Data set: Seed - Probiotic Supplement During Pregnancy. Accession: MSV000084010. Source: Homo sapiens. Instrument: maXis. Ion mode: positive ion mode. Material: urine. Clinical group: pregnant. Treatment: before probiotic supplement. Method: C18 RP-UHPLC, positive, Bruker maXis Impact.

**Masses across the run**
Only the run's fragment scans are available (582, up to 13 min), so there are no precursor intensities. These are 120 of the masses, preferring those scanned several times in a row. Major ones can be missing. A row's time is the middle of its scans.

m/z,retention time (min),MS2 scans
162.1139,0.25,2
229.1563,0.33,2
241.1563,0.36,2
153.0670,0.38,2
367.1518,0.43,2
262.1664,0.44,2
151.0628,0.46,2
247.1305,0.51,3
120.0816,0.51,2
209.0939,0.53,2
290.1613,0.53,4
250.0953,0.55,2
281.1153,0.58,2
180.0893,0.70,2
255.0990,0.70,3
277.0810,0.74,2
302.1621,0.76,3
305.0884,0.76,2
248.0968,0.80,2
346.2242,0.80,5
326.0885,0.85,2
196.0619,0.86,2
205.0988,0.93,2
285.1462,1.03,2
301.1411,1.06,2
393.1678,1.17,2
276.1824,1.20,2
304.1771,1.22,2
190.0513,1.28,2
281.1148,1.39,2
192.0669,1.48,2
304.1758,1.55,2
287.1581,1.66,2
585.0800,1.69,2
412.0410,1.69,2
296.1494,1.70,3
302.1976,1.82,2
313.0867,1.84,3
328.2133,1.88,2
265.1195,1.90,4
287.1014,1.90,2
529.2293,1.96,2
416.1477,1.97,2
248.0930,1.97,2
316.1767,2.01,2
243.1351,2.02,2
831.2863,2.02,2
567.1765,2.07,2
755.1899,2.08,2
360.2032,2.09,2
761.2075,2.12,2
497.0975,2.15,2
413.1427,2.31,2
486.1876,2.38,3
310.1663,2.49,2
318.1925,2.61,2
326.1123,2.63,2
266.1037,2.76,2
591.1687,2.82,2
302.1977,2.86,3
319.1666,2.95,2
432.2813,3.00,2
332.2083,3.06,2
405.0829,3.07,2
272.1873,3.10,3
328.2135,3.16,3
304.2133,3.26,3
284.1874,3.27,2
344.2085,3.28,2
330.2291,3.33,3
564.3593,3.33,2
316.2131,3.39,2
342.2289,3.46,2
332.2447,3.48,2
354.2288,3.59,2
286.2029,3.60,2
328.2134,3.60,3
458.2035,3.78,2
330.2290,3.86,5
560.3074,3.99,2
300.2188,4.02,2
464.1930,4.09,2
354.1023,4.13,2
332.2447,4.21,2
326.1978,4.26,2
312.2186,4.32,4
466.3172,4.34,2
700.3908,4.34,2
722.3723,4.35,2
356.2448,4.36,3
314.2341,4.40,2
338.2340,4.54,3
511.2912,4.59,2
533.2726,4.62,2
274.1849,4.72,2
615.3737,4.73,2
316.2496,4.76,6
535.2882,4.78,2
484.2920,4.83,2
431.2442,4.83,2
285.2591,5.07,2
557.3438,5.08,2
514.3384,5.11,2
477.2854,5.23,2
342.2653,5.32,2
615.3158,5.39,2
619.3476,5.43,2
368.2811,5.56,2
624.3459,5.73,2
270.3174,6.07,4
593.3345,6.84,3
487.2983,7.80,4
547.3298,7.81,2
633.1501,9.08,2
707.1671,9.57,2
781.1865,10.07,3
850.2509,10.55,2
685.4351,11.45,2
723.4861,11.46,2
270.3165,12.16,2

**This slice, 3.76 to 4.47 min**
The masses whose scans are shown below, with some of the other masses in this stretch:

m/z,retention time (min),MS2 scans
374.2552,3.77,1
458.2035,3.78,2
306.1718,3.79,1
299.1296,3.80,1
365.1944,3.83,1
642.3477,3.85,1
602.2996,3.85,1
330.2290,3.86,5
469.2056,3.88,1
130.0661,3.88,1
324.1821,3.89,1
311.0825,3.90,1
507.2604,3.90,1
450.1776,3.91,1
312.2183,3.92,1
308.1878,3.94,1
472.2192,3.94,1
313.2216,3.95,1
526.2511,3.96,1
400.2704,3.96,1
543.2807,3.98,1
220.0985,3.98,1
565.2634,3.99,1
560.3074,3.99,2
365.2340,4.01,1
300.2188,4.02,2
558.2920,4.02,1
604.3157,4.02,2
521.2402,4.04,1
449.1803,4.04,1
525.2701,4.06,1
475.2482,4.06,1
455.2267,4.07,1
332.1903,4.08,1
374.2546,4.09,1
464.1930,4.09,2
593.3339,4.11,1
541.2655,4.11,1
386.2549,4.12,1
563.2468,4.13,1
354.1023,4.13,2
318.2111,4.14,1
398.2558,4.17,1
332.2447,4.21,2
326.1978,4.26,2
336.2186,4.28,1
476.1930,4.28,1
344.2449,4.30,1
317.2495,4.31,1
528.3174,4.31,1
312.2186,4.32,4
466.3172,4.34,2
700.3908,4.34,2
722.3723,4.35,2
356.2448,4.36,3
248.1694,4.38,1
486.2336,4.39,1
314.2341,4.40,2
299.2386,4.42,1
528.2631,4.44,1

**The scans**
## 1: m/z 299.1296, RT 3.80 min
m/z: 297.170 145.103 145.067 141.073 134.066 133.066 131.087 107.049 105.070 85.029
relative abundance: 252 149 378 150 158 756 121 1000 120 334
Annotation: Likely Enterolactone, O=C1OCC(Cc2cccc(O)c2)C1Cc1cccc(O)c1 or a close isomer (C18H18O4, [M+H]+).
Possible structures for C18H18O4 [M+H]+ (probability):
  Enterolactone, O=C1OCC(Cc2cccc(O)c2)C1Cc1cccc(O)c1 0.14
  other 0.86
Peak formulas, by exact mass:
  145.103 C11H13+
  145.067 C10H9O+
  133.066 C9H9O+
  131.087 C10H11+
  107.049 C7H7O+
  105.070 C8H9+
  85.029 C4H5O2+

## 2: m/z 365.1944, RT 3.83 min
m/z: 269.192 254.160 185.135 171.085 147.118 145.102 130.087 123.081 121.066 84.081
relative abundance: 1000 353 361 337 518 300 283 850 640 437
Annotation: C16H33N2O3S2+; most likely C16H32N2O3S2 as [M+H]+. No structure assigned. A better scan would help confirm this.
Possible structures for C16H32N2O3S2 [M+H]+ (probability):
  CSCCC(CCCCC(=O)NCCCCC(N)C(=O)O)SC (in silico) 0.13
  other 0.87
Peak formulas, by exact mass:
  254.160 C14H24NOS+
  171.085 C9H15OS+
  147.118 C11H15+
  145.102 C11H13+
  130.087 C6H12NO2+
  123.081 C8H11O+
  121.066 C8H9O+
  84.081 C5H10N+

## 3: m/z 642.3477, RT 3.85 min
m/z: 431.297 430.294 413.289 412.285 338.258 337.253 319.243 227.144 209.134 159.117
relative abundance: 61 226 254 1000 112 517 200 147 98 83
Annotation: [M+H]+ of C32H51NO12; a weak lead is CC(CCC(=O)NCC(=O)O)C1CCC2C3C(O)CC4CC(OC5OC(C(=O)O)C(O)C(O)C5O)CCC4(C)C3CC(O)C12C or something close to it. Likely class: Steroids and steroid derivatives.
Possible structures for C32H51NO12 [M+H]+ (probability):
  CC(CCC(=O)NCC(=O)O)C1CCC2C3C(O)CC4CC(OC5OC(C(=O)O)C(O)C(O)C5O)CCC4(C)C3CC(O)C12C 0.41
  CC(CCC(=O)NCC(=O)O)C1CCC2C3C(O)CC4CC(O)CCC4(C)C3CC(OC3OC(C(=O)O)C(O)C(O)C3O)C12C (in silico) 0.04
  CC(CCC(=O)NCC(=O)O)C1CCC2C3CCC4CC(OC5OC(C(=O)O)C(O)C(O)C5O)CC(O)C4(C)C3CC(O)C12C 0.04
  other 0.51
Peak formulas, by exact mass:
  412.285 C26H38NO3+
  337.253 C24H33O+
  319.243 C24H31+
  227.144 C16H19O+
  209.134 C16H17+
  159.117 C12H15+

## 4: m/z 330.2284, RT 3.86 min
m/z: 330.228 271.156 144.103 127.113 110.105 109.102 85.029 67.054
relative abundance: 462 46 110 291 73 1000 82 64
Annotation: C17H32NO5+; most likely C17H31NO5 as [M+H]+. No structure assigned.
Peak formulas, by exact mass:
  330.228 C17H32NO5+ (precursor)
  271.156 C14H23O5+ loss of C3H9N
  144.103 C7H14NO2+
  127.113 C8H15O+
  109.102 C8H13+
  85.029 C4H5O2+
  67.054 C5H7+

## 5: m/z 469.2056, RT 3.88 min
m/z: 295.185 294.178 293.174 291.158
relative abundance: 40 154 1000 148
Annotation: Tentative composition C21H34NaO10+.
Peak formulas, by exact mass:
  293.174 C15H26NaO4+

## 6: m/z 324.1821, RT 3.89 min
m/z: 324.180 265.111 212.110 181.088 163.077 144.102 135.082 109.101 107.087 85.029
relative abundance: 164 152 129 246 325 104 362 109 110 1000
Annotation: C17H26NO5+; most likely C17H25NO5 as [M+H]+. No structure assigned. Likely class: Fatty Acyls.
Peak formulas, by exact mass:
  324.180 C17H26NO5+ (precursor)
  265.111 C14H17O5+ loss of C3H9N
  212.110 C14H14NO+
  181.088 C10H13O3+
  163.077 C10H11O2+
  144.102 C7H14NO2+
  135.082 C9H11O+
  109.101 C8H13+
  107.087 C8H11+
  85.029 C4H5O2+

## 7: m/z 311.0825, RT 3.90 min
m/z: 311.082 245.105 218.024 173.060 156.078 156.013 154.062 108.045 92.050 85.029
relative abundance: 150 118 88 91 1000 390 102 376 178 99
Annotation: Likely Sulfadimethoxine, COc1cc(NS(=O)(=O)c2ccc(N)cc2)nc(OC)n1 (C12H14N4O4S, [M+H]+). Likely class: Benzene and substituted derivatives.
Possible structures for C12H14N4O4S [M+H]+ (probability):
  Sulfadimethoxine, COc1cc(NS(=O)(=O)c2ccc(N)cc2)nc(OC)n1 0.79
  sulphamoprine, COc1cc(OC)nc(NS(=O)(=O)c2ccc(N)cc2)n1 0.09
  Sulfadoxine, COc1ncnc(NS(=O)(=O)c2ccc(N)cc2)c1OC 0.05
  other 0.07
Peak formulas, by exact mass:
  311.082 C12H15N4O4S+ (precursor)
  245.105 C12H13N4O2+ loss of H2O2S
  218.024 C6H8N3O4S+ from *S(=O)(=O)Nc1cc(OC)nc(OC)n1
  156.078 C6H10N3O2+ from *Nc1cc(OC)nc(OC)n1
  156.013 C6H6NO2S+ from *S(=O)(=O)c1ccc(N)cc1
  154.062 C6H8N3O2+ from *Nc1cc(OC)nc(OC)n1
  108.045 C6H6NO+
  92.050 C6H6N+ from *c1ccc(N)cc1
  85.029 C4H5O2+

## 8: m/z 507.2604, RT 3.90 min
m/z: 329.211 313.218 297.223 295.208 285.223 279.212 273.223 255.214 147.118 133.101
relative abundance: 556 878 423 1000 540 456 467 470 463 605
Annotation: Tentative composition C27H39O9+.
Peak formulas, by exact mass:
  329.211 C21H29O3+
  313.218 C21H29O2+
  297.223 C21H29O+
  295.208 C21H27O+
  285.223 C20H29O+
  279.212 C21H27+
  273.223 C19H29O+
  255.214 C19H27+
  147.118 C11H15+
  133.101 C10H13+

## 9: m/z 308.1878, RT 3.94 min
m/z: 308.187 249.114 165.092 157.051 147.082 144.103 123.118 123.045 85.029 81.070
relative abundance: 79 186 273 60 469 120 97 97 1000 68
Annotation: C17H26NO4+; most likely C17H25NO4 as [M+H]+. No structure assigned.
Possible structures for C17H25NO4 [M+H]+ (probability):
  CC(C)c1ccc(C(=O)OC(CC(=O)[O-])C[N+](C)(C)C)cc1 (in silico) 0.13
  CCCc1ccc(C(=O)OC(CC(=O)[O-])C[N+](C)(C)C)cc1 (in silico) 0.04
  other 0.83
Peak formulas, by exact mass:
  308.187 C17H26NO4+ (precursor)
  249.114 C14H17O4+ loss of C3H9N
  165.092 C10H13O2+
  157.051 C7H9O4+
  147.082 C10H11O+
  144.103 C7H14NO2+
  123.118 C9H15+
  123.045 C7H7O2+
  85.029 C4H5O2+
  81.070 C6H9+

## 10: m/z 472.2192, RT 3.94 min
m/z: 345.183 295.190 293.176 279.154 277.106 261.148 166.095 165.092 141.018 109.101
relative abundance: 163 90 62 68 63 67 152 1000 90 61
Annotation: Tentative composition C22H34NO10+. A better scan would help confirm this.
Possible structures for C22H30O10 [M+NH4]+ (probability):
  alpha-CEHC glucuronide, Cc1c(C)c2c(c(C)c1OC1OC(C(=O)O)C(O)C(O)C1O)CCC(C)(CCC(=O)O)O2 0.13
  other 0.87
Peak formulas, by exact mass:
  295.190 C17H27O4+
  293.176 C17H25O4+
  277.106 C15H17O5+
  261.148 C16H21O3+
  165.092 C10H13O2+
  141.018 C6H5O4+
  109.101 C8H13+

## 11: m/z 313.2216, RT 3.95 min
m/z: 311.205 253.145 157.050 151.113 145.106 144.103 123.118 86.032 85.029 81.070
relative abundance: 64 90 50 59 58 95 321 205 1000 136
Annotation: Tentative composition C17H30NO4+. The selected precursor is its M+1 isotope peak.

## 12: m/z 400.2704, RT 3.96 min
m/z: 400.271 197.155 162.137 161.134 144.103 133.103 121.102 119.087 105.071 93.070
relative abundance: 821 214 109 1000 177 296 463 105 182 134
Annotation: A weak lead: CAR 14:2;O2, C21H37NO6, [M+H]+.
Peak formulas, by exact mass:
  400.271 C21H38NO6+ (precursor)
  197.155 C12H21O2+
  161.134 C12H17+
  144.103 C7H14NO2+
  133.103 C10H13+
  121.102 C9H13+
  119.087 C9H11+
  105.071 C8H9+
  93.070 C7H9+

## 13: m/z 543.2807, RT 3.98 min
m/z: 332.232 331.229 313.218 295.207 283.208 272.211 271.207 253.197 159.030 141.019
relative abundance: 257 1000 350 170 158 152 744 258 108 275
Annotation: C27H43O11+; most likely C27H42O11 as [M+H]+. No structure assigned.
Possible structures for C27H42O11 [M+H]+ (probability):
  CC12CCC(OC3OC(C(=O)O)C(O)C(O)C3O)CC1CCC1C2C(=O)CC2(C)C1CCC2(O)C(O)CO 0.23
  Cortolone-3-glucuronide, CC12CC(OC3OC(C(=O)O)C(O)C(O)C3O)CCC1CCC1C2C(=O)CC2(C)C1CCC2(O)C(O)CO 0.13
  CC12CCC(O)CC1CCC1C2C(O)CC2(C)C1CCC2(O)C(=O)COC1OC(C(=O)O)C(O)C(O)C1O 0.05
  other 0.59
Peak formulas, by exact mass:
  331.229 C21H31O3+
  313.218 C21H29O2+
  295.207 C21H27O+
  283.208 C20H27O+
  271.207 C19H27O+
  253.197 C19H25+
  159.030 C6H7O5+
  141.019 C6H5O4+

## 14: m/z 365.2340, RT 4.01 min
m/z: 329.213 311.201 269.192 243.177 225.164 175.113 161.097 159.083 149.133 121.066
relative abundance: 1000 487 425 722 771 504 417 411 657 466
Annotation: [M+H]+ of C21H32O5; a weak lead is Tetrahydrocortisone, CC12CCC(O)CC1CCC1C2C(=O)CC2(C)C1CCC2(O)C(=O)CO or something close to it. Likely class: Steroids and steroid derivatives.
Possible structures for C21H32O5 [M+H]+ (probability):
  Tetrahydrocortisone, CC12CCC(O)CC1CCC1C2C(=O)CC2(C)C1CCC2(O)C(=O)CO 0.34
  3a,11b,21-Trihydroxy-20-oxo-5b-pregnan-18-al, CC12CCC(O)CC1CCC1C2C(O)CC2(C=O)C(C(=O)CO)CCC12 0.13
  CC12C(=O)CC(O)CC1CCC1C2CCC2(C)C1CCC2(O)C(=O)CO 0.10
  other 0.43
Peak formulas, by exact mass:
  329.213 C21H29O3+ loss of 2 H2O
  311.201 C21H27O2+ loss of 3 H2O
  269.192 C19H25O+
  243.177 C17H23O+
  175.113 C12H15O+
  161.097 C11H13O+
  159.083 C11H11O+
  149.133 C11H17+
  121.066 C8H9O+

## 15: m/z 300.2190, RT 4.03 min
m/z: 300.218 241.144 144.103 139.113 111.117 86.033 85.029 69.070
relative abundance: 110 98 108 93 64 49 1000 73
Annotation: [M+H]+ of CAR 9:1, C16H29NO4 (rule-based lipid annotation).
Peak formulas, by exact mass:
  300.218 C16H30NO4+ (precursor)
  241.144 C13H21O4+ loss of C3H9N
  144.103 C7H14NO2+
  139.113 C9H15O+
  111.117 C8H15+
  85.029 C4H5O2+
  69.070 C5H9+

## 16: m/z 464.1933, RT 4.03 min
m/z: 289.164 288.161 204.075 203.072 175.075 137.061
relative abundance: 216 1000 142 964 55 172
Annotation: C23H30NO9+; most likely C23H29NO9 as [M+H]+. No structure assigned. Likely class: Organooxygen compounds.
Possible structures for C23H29NO9 [M+H]+ (probability):
  COc1cc(C=CC=CC(=O)N2CCCCC2)ccc1OC1OC(C(=O)O)C(O)C(O)C1O (in silico) 0.21
  COc1ccc(C=CC=CC(=O)N2CCCCC2)cc1OC1OC(C(=O)O)C(O)C(O)C1O (in silico) 0.03
  other 0.76
Peak formulas, by exact mass:
  288.161 C17H22NO3+
  203.072 C12H11O3+
  175.075 C11H11O2+
  137.061 C8H9O2+

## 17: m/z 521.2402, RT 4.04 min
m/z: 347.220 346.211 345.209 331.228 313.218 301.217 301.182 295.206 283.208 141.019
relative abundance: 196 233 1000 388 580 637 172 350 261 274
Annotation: Losses from the precursor: C6H8O6 to 345.209. Ranked ion formulas (unconfirmed): C25H38NaO10+ 0.10.

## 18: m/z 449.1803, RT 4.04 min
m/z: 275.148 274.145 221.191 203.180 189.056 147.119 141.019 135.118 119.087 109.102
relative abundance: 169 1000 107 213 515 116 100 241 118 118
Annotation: C21H30NaO9+; most likely C21H30O9 as [M+Na]+. No structure assigned. This ion alone may not settle the call.
Peak formulas, by exact mass:
  203.180 C15H23+
  189.056 C11H9O3+
  147.119 C11H15+
  141.019 C6H5O4+
  135.118 C10H15+
  119.087 C9H11+
  109.102 C8H13+

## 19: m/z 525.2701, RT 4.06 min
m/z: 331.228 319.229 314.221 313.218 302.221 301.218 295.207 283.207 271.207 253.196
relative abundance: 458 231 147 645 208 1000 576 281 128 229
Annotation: C27H41O10+; most likely C27H40O10 as [M+H]+. No structure assigned. Likely class: Steroids and steroid derivatives.
Possible structures for C27H40O10 [M+H]+ (probability):
  CC12CC(=O)C3C(CCC4CC(O)CCC43C)C1CCC2C(=O)COC1OC(C(=O)O)C(O)C(O)C1O 0.08
  CC12CC(=O)C3C(CCC4CC(OC5OC(C(=O)O)C(O)C(O)C5O)CCC43C)C1CCC2C(=O)CO 0.07
  CC12CCC(=O)CC1CCC1C2CCC2(C)C1CCC2(O)C(=O)COC1OC(C(=O)O)C(O)C(O)C1O (in silico) 0.03
  other 0.82
Peak formulas, by exact mass:
  331.228 C21H31O3+
  319.229 C20H31O3+
  313.218 C21H29O2+
  301.218 C20H29O2+
  295.207 C21H27O+
  283.207 C20H27O+
  271.207 C19H27O+
  253.196 C19H25+

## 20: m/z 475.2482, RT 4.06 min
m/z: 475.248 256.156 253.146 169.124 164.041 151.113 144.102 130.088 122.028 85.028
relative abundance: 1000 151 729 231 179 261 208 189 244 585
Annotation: C22H39N2O7S+; most likely C22H38N2O7S as [M+H]+. No structure assigned.
Possible structures for C22H38N2O7S [M+H]+ (probability):
  CCCCCC=CC(CC(=O)OC(CC(=O)[O-])C[N+](C)(C)C)SCC(NC(C)=O)C(=O)O (in silico) 0.17
  other 0.83
Peak formulas, by exact mass:
  475.248 C22H39N2O7S+ (precursor)
  256.156 C13H22NO4+
  253.146 C14H21O4+
  169.124 C10H17O2+
  151.113 C10H15O+
  144.102 C7H14NO2+
  130.088 C6H12NO2+
  122.028 C3H8NO2S+
  85.028 C4H5O2+

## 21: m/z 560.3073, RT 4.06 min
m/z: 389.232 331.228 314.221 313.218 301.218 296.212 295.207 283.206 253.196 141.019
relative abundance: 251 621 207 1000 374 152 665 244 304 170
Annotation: Comes out with scan 13, and the two masses fit one molecule, C27H42O11, as [M+H]+ there and [M+NH4]+ here. That would make the ion C27H46NO11+.
Possible structures for C27H42O11 [M+NH4]+ (probability):
  CC12CCC(O)CC1CCC1C2C(O)CC2(C)C1CCC2(O)C(=O)COC1OC(C(=O)O)C(O)C(O)C1O 0.23
  CC12CCC(OC3OC(C(=O)O)C(O)C(O)C3O)CC1CCC1C2C(O)CC2(C)C1CCC2(O)C(=O)CO 0.05
  other 0.72
Peak formulas, by exact mass:
  331.228 C21H31O3+
  301.218 C20H29O2+
  295.207 C21H27O+
  283.206 C20H27O+
  253.196 C19H25+
  141.019 C6H5O4+

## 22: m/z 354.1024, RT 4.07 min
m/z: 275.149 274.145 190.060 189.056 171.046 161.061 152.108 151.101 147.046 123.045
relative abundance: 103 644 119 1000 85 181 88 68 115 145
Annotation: C16H20NO6S+; most likely C16H19NO6S as [M+H]+. No structure assigned.
Possible structures for C16H19NO6S [M+H]+ (probability):
  O=C(C=CC=Cc1ccc(O)c(OS(=O)(=O)O)c1)N1CCCCC1 (in silico) 0.08
  O=C(C=CC=Cc1ccc(OS(=O)(=O)O)c(O)c1)N1CCCCC1 (in silico) 0.07
  other 0.85
Peak formulas, by exact mass:
  274.145 C16H20NO3+ loss of SO3
  189.056 C11H9O3+
  171.046 C11H7O2+
  161.061 C10H9O2+
  152.108 C9H14NO+
  147.046 C9H7O2+
  123.045 C7H7O2+

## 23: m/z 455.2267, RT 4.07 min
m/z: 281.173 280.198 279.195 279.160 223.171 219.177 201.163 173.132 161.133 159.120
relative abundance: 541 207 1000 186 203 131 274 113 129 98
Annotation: Losses from the precursor: C6H8O6 to 279.195.

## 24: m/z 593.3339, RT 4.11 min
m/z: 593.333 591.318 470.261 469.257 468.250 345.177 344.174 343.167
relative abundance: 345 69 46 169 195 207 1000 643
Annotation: C33H45N4O6+; most likely C33H44N4O6 as [M+H]+. No structure assigned. Likely class: Tetrapyrroles and derivatives.
Possible structures for C33H44N4O6 [M+H]+ (probability):
  CCC1=C(C)C(=O)NC1CC1=NC(=Cc2[nH]c(CC3NC(=O)C(CC)C3C)c(C)c2CCC(=O)O)C(CCC(=O)O)=C1C (in silico) 0.12
  CCC=C(C)C(Cc1[nH]c(C=C2N=C(CC3NC(=O)C(C)=C3CC)C(C)=C2CCC(=O)O)c(CCC(=O)O)c1C)NC=O 0.04
  other 0.84
Peak formulas, by exact mass:
  593.333 C33H45N4O6+ (precursor)
  468.250 C26H34N3O5+
  343.167 C19H23N2O4+

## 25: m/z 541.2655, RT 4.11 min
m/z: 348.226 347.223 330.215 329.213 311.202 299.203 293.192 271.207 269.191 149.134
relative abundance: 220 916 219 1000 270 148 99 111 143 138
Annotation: [M+H]+ of C27H40O11; a weak lead is CC12CCC(OC3OC(C(=O)O)C(O)C(O)C3O)CC1CCC1C2C(=O)CC2(C)C1CCC2(O)C(=O)CO or something close to it. Likely class: Steroids and steroid derivatives.
Possible structures for C27H40O11 [M+H]+ (probability):
  CC12CCC(OC3OC(C(=O)O)C(O)C(O)C3O)CC1CCC1C2C(=O)CC2(C)C1CCC2(O)C(=O)CO 0.33
  CC12CCC(O)CC1CCC1C2C(=O)CC2(C)C1CCC2(O)C(=O)COC1OC(C(=O)O)C(O)C(O)C1O 0.23
  other 0.44
Peak formulas, by exact mass:
  347.223 C21H31O4+
  329.213 C21H29O3+
  311.202 C21H27O2+
  299.203 C20H27O2+
  293.192 C21H25O+
  271.207 C19H27O+
  269.191 C19H25O+
  149.134 C11H17+

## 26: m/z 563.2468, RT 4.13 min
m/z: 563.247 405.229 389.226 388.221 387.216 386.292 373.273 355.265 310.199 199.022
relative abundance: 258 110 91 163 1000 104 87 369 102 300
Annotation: Appears at about the same time as scan 25, and together they fit one molecule, C27H40O11, as [M+H]+ there and [M+Na]+ here. So this ion is probably C27H40NaO11+.
Possible structures for C27H40O11 [M+Na]+ (probability):
  Tetrahydroaldosterone-3-glucuronide, CC12CCC(OC3OC(C(=O)O)C(O)C(O)C3O)CC1CCC1C2C2CC3(C(O)O2)C(C(=O)CO)CCC13 0.15
  CC12CCC(O)CC1CCC1C2C(=O)CC2(C)C1CCC2(O)C(=O)COC1OC(C(=O)O)C(O)C(O)C1O 0.11
  other 0.74
Peak formulas, by exact mass:
  563.247 C27H40NaO11+ (precursor)
  387.216 C21H32NaO5+
  199.022 C6H8NaO6+

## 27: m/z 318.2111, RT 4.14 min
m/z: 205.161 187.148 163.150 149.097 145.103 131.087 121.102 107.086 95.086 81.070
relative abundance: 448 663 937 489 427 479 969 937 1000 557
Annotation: Tentative composition C16H32NO3S+.
Peak formulas, by exact mass:
  205.161 C14H21O+
  187.148 C14H19+
  163.150 C12H19+
  149.097 C10H13O+
  145.103 C11H13+
  131.087 C10H11+
  121.102 C9H13+
  107.086 C8H11+
  95.086 C7H11+
  81.070 C6H9+

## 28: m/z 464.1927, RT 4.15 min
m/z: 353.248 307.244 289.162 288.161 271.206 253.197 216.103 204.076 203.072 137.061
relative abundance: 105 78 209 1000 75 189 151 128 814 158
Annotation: C23H30NO9+; most likely C23H29NO9 as [M+H]+. No structure assigned. Likely class: Organooxygen compounds.
Possible structures for C23H29NO9 [M+H]+ (probability):
  COc1cc(C=CC=CC(=O)N2CCCCC2)ccc1OC1OC(C(=O)O)C(O)C(O)C1O (in silico) 0.20
  other 0.80
Peak formulas, by exact mass:
  288.161 C17H22NO3+
  271.206 C19H27O+
  253.197 C19H25+
  216.103 C13H14NO2+
  203.072 C12H11O3+
  137.061 C8H9O2+

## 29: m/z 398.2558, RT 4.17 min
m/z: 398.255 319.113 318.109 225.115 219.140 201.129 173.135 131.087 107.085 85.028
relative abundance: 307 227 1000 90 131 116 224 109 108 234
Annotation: Ion formula C21H36NO6+; adduct and structure open. A better scan would help confirm this. Much of the strong signal is not assigned to this ion.

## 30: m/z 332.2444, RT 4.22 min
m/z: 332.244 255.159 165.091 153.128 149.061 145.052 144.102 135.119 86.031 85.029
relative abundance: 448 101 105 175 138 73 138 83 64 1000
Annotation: Level 3: CAR 10:0;O | C17H33NO5 | [M+H]+.
Peak formulas, by exact mass:
  332.244 C17H34NO5+ (precursor)
  255.159 C14H23O4+
  165.091 C10H13O2+
  153.128 C10H17O+
  149.061 C9H9O2+
  145.052 C6H9O4+
  144.102 C7H14NO2+
  135.119 C10H15+
  85.029 C4H5O2+

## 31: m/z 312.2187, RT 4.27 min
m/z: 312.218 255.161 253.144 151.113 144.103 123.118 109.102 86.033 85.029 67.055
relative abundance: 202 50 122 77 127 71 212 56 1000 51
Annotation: Lipid: CAR 10:2 (C17H29NO4, [M+H]+). Double-bond position and branching are not determined.
Peak formulas, by exact mass:
  312.218 C17H30NO4+ (precursor)
  255.161 C14H23O4+ loss of C3H7N
  253.144 C14H21O4+ loss of C3H9N
  151.113 C10H15O+
  144.103 C7H14NO2+
  123.118 C9H15+
  109.102 C8H13+
  85.029 C4H5O2+
  67.055 C5H7+

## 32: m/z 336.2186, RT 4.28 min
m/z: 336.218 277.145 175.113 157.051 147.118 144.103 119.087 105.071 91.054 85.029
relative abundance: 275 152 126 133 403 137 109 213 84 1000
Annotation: A weak lead: CAR 12:4, C19H29NO4, [M+H]+.
Peak formulas, by exact mass:
  336.218 C19H30NO4+ (precursor)
  277.145 C16H21O4+ loss of C3H9N
  175.113 C12H15O+
  157.051 C7H9O4+
  147.118 C11H15+
  144.103 C7H14NO2+
  119.087 C9H11+
  105.071 C8H9+
  91.054 C7H7+
  85.029 C4H5O2+

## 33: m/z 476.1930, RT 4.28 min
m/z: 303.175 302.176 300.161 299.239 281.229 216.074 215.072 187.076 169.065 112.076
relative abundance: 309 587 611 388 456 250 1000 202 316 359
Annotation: C24H30NO9+; most likely C24H29NO9 as [M+H]+. No structure assigned. A better scan would help confirm this.
Peak formulas, by exact mass:
  303.175 C22H23O+
  302.176 C18H24NO3+
  300.161 C18H22NO3+
  281.229 C21H29+
  215.072 C13H11O3+
  187.076 C12H11O2+
  169.065 C12H9O+
  112.076 C6H10NO+

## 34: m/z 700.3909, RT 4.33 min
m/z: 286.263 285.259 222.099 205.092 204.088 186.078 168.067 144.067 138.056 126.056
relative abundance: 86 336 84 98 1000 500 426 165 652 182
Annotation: Ion formula C35H58NO13+; adduct and structure open. Likely class: Steroids and steroid derivatives.
Peak formulas, by exact mass:
  285.259 C21H33+
  222.099 C8H16NO6+
  204.088 C8H14NO5+
  186.078 C8H12NO4+
  168.067 C8H10NO3+
  144.067 C6H10NO3+
  138.056 C7H8NO2+
  126.056 C6H8NO2+

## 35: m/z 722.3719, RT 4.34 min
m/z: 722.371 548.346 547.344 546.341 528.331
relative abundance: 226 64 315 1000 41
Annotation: C35H57NNaO13+; most likely C35H57NO13 as [M+Na]+. No structure assigned. This ion alone may not settle the call.
Peak formulas, by exact mass:
  722.371 C35H57NNaO13+ (precursor)
  546.341 C29H49NNaO7+

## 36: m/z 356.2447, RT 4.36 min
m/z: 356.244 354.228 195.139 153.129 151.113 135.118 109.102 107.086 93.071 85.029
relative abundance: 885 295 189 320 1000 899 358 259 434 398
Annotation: Ion formula C19H34NO5+; adduct and structure open.
Peak formulas, by exact mass:
  356.244 C19H34NO5+ (precursor)
  195.139 C12H19O2+
  153.129 C10H17O+
  151.113 C10H15O+
  135.118 C10H15+
  109.102 C8H13+
  107.086 C8H11+
  93.071 C7H9+
  85.029 C4H5O2+

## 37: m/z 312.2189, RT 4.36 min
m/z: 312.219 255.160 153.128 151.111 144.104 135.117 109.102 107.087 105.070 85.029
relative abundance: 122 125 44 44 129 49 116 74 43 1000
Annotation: Lipid: CAR 10:2 (C17H29NO4, [M+H]+).
Peak formulas, by exact mass:
  312.219 C17H30NO4+ (precursor)
  255.160 C14H23O4+ loss of C3H7N
  153.128 C10H17O+
  151.111 C10H15O+
  144.104 C7H14NO2+
  135.117 C10H15+
  109.102 C8H13+
  107.087 C8H11+
  105.070 C8H9+
  85.029 C4H5O2+

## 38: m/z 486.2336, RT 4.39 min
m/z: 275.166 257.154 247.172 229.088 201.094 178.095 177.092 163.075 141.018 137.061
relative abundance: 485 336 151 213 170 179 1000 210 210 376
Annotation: C23H36NO10+; most likely C23H32O10 as [M+NH4]+. No structure assigned.
Peak formulas, by exact mass:
  275.166 C17H23O3+
  257.154 C17H21O2+
  247.172 C16H23O2+
  229.088 C14H13O3+
  177.092 C11H13O2+
  163.075 C10H11O2+
  141.018 C6H5O4+
  137.061 C8H9O2+

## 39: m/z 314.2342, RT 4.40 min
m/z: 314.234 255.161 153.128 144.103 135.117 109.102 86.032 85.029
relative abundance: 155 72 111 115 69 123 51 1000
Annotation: Lipid: CAR 10:1 (C17H31NO4, [M+H]+). Double-bond position and branching are not determined.
Peak formulas, by exact mass:
  314.234 C17H32NO4+ (precursor)
  255.161 C14H23O4+ loss of C3H9N
  153.128 C10H17O+
  144.103 C7H14NO2+
  135.117 C10H15+
  109.102 C8H13+
  85.029 C4H5O2+

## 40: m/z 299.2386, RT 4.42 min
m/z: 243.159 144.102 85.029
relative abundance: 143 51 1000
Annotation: Ion formula C21H31O+; adduct and structure open. A better scan would help confirm this. Much of the strong signal is not assigned to this ion.

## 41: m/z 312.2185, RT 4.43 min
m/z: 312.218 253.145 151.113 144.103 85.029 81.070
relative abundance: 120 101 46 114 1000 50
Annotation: Lipid: CAR 10:2 (C17H29NO4, [M+H]+).
Peak formulas, by exact mass:
  312.218 C17H30NO4+ (precursor)
  253.145 C14H21O4+ loss of C3H9N
  151.113 C10H15O+
  144.103 C7H14NO2+
  85.029 C4H5O2+
  81.070 C6H9+

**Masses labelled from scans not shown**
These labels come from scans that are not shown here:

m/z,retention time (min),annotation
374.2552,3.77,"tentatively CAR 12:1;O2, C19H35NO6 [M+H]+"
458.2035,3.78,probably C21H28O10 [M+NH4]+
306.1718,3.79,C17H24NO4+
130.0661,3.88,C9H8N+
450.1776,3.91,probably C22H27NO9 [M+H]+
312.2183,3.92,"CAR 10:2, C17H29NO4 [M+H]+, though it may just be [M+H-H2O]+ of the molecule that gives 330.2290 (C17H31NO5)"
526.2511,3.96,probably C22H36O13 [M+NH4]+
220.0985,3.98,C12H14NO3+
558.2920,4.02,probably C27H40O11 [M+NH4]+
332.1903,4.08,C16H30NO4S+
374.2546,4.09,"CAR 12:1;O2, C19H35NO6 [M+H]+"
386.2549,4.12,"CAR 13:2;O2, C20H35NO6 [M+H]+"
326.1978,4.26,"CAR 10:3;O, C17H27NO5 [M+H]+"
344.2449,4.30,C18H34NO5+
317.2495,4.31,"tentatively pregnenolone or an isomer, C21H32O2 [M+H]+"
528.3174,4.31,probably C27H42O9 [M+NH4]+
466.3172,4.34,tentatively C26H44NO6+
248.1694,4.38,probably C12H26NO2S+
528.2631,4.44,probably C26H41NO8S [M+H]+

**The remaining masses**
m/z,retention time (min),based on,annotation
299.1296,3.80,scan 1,"likely Enterolactone or an isomer, C18H18O4 [M+H]+"
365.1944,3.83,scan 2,probably C16H32N2O3S2 [M+H]+
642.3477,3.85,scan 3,"tentatively CC(CCC(=O)NCC(=O)O)C1CCC2C3C(O)CC4CC(OC5OC(C(=O)O)C(O)C(O)C5O)CCC4(C)C3CC(O)C12C or an isomer, C32H51NO12 [M+H]+"
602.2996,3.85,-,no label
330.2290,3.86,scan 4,probably C17H31NO5 [M+H]+
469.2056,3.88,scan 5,tentatively C21H34NaO10+
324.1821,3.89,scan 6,probably C17H25NO5 [M+H]+
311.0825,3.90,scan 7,"likely Sulfadimethoxine, C12H14N4O4S [M+H]+, often an added standard"
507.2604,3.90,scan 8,tentatively C27H39O9+
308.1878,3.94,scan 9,probably C17H25NO4 [M+H]+
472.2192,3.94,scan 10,tentatively C22H34NO10+
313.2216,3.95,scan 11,perhaps an isotope peak of C17H30NO4+
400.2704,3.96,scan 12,"tentatively CAR 14:2;O2, C21H37NO6 [M+H]+"
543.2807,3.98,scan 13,probably C27H42O11 [M+H]+
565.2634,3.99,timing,probably [M+Na]+ of the molecule that gives 543.2807 (C27H42O11)
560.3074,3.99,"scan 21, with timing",probably [M+NH4]+ of the molecule that gives 543.2807 (C27H42O11)
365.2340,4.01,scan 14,"tentatively Tetrahydrocortisone or an isomer, C21H32O5 [M+H]+"
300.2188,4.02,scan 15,"CAR 9:1, C16H29NO4 [M+H]+"
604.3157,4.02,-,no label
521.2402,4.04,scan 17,no label
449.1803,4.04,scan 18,probably C21H30O9 [M+Na]+
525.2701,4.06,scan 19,probably C27H40O10 [M+H]+
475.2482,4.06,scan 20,probably C22H38N2O7S [M+H]+
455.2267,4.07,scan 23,no label
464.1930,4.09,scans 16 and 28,probably C23H29NO9 [M+H]+
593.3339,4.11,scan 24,probably C33H44N4O6 [M+H]+
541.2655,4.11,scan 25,"tentatively CC12CCC(OC3OC(C(=O)O)C(O)C(O)C3O)CC1CCC1C2C(=O)CC2(C)C1CCC2(O)C(=O)CO or an isomer, C27H40O11 [M+H]+"
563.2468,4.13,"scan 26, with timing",probably [M+Na]+ of the molecule that gives 541.2655 (C27H40O11)
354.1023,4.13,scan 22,probably C16H19NO6S [M+H]+
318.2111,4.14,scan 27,tentatively C16H32NO3S+
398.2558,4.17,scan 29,probably C21H36NO6+ (the spectrum may be mixed)
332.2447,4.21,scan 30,"CAR 10:0;O, C17H33NO5 [M+H]+"
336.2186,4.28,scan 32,"tentatively CAR 12:4, C19H29NO4 [M+H]+"
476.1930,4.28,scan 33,probably C24H29NO9 [M+H]+
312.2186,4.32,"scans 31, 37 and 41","CAR 10:2, C17H29NO4 [M+H]+"
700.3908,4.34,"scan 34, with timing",probably [M+H]+ of the molecule that gives 722.3723 (C35H57NO13)
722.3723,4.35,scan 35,probably C35H57NO13 [M+Na]+
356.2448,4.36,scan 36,C19H34NO5+
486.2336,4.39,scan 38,probably C23H32O10 [M+NH4]+
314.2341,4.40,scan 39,"CAR 10:1, C17H31NO4 [M+H]+"
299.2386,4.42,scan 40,probably C21H31O+ (the spectrum may be mixed)

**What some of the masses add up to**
- At 3.98 min, 3 masses probably come from one molecule, C27H42O11: 543.2807 [M+H]+, 565.2634 [M+Na]+ and 560.3074 [M+NH4]+.
- At 4.11 min, 2 masses probably come from one molecule, tentatively CC12CCC(OC3OC(C(=O)O)C(O)C(O)C3O)CC1CCC1C2C(=O)CC2(C)C1CCC2(O)C(=O)CO or an isomer (C27H40O11): 541.2655 [M+H]+ and 563.2468 [M+Na]+.
- At 4.35 min, 2 masses probably come from one molecule, C35H57NO13: 722.3723 [M+Na]+ and 700.3908 [M+H]+.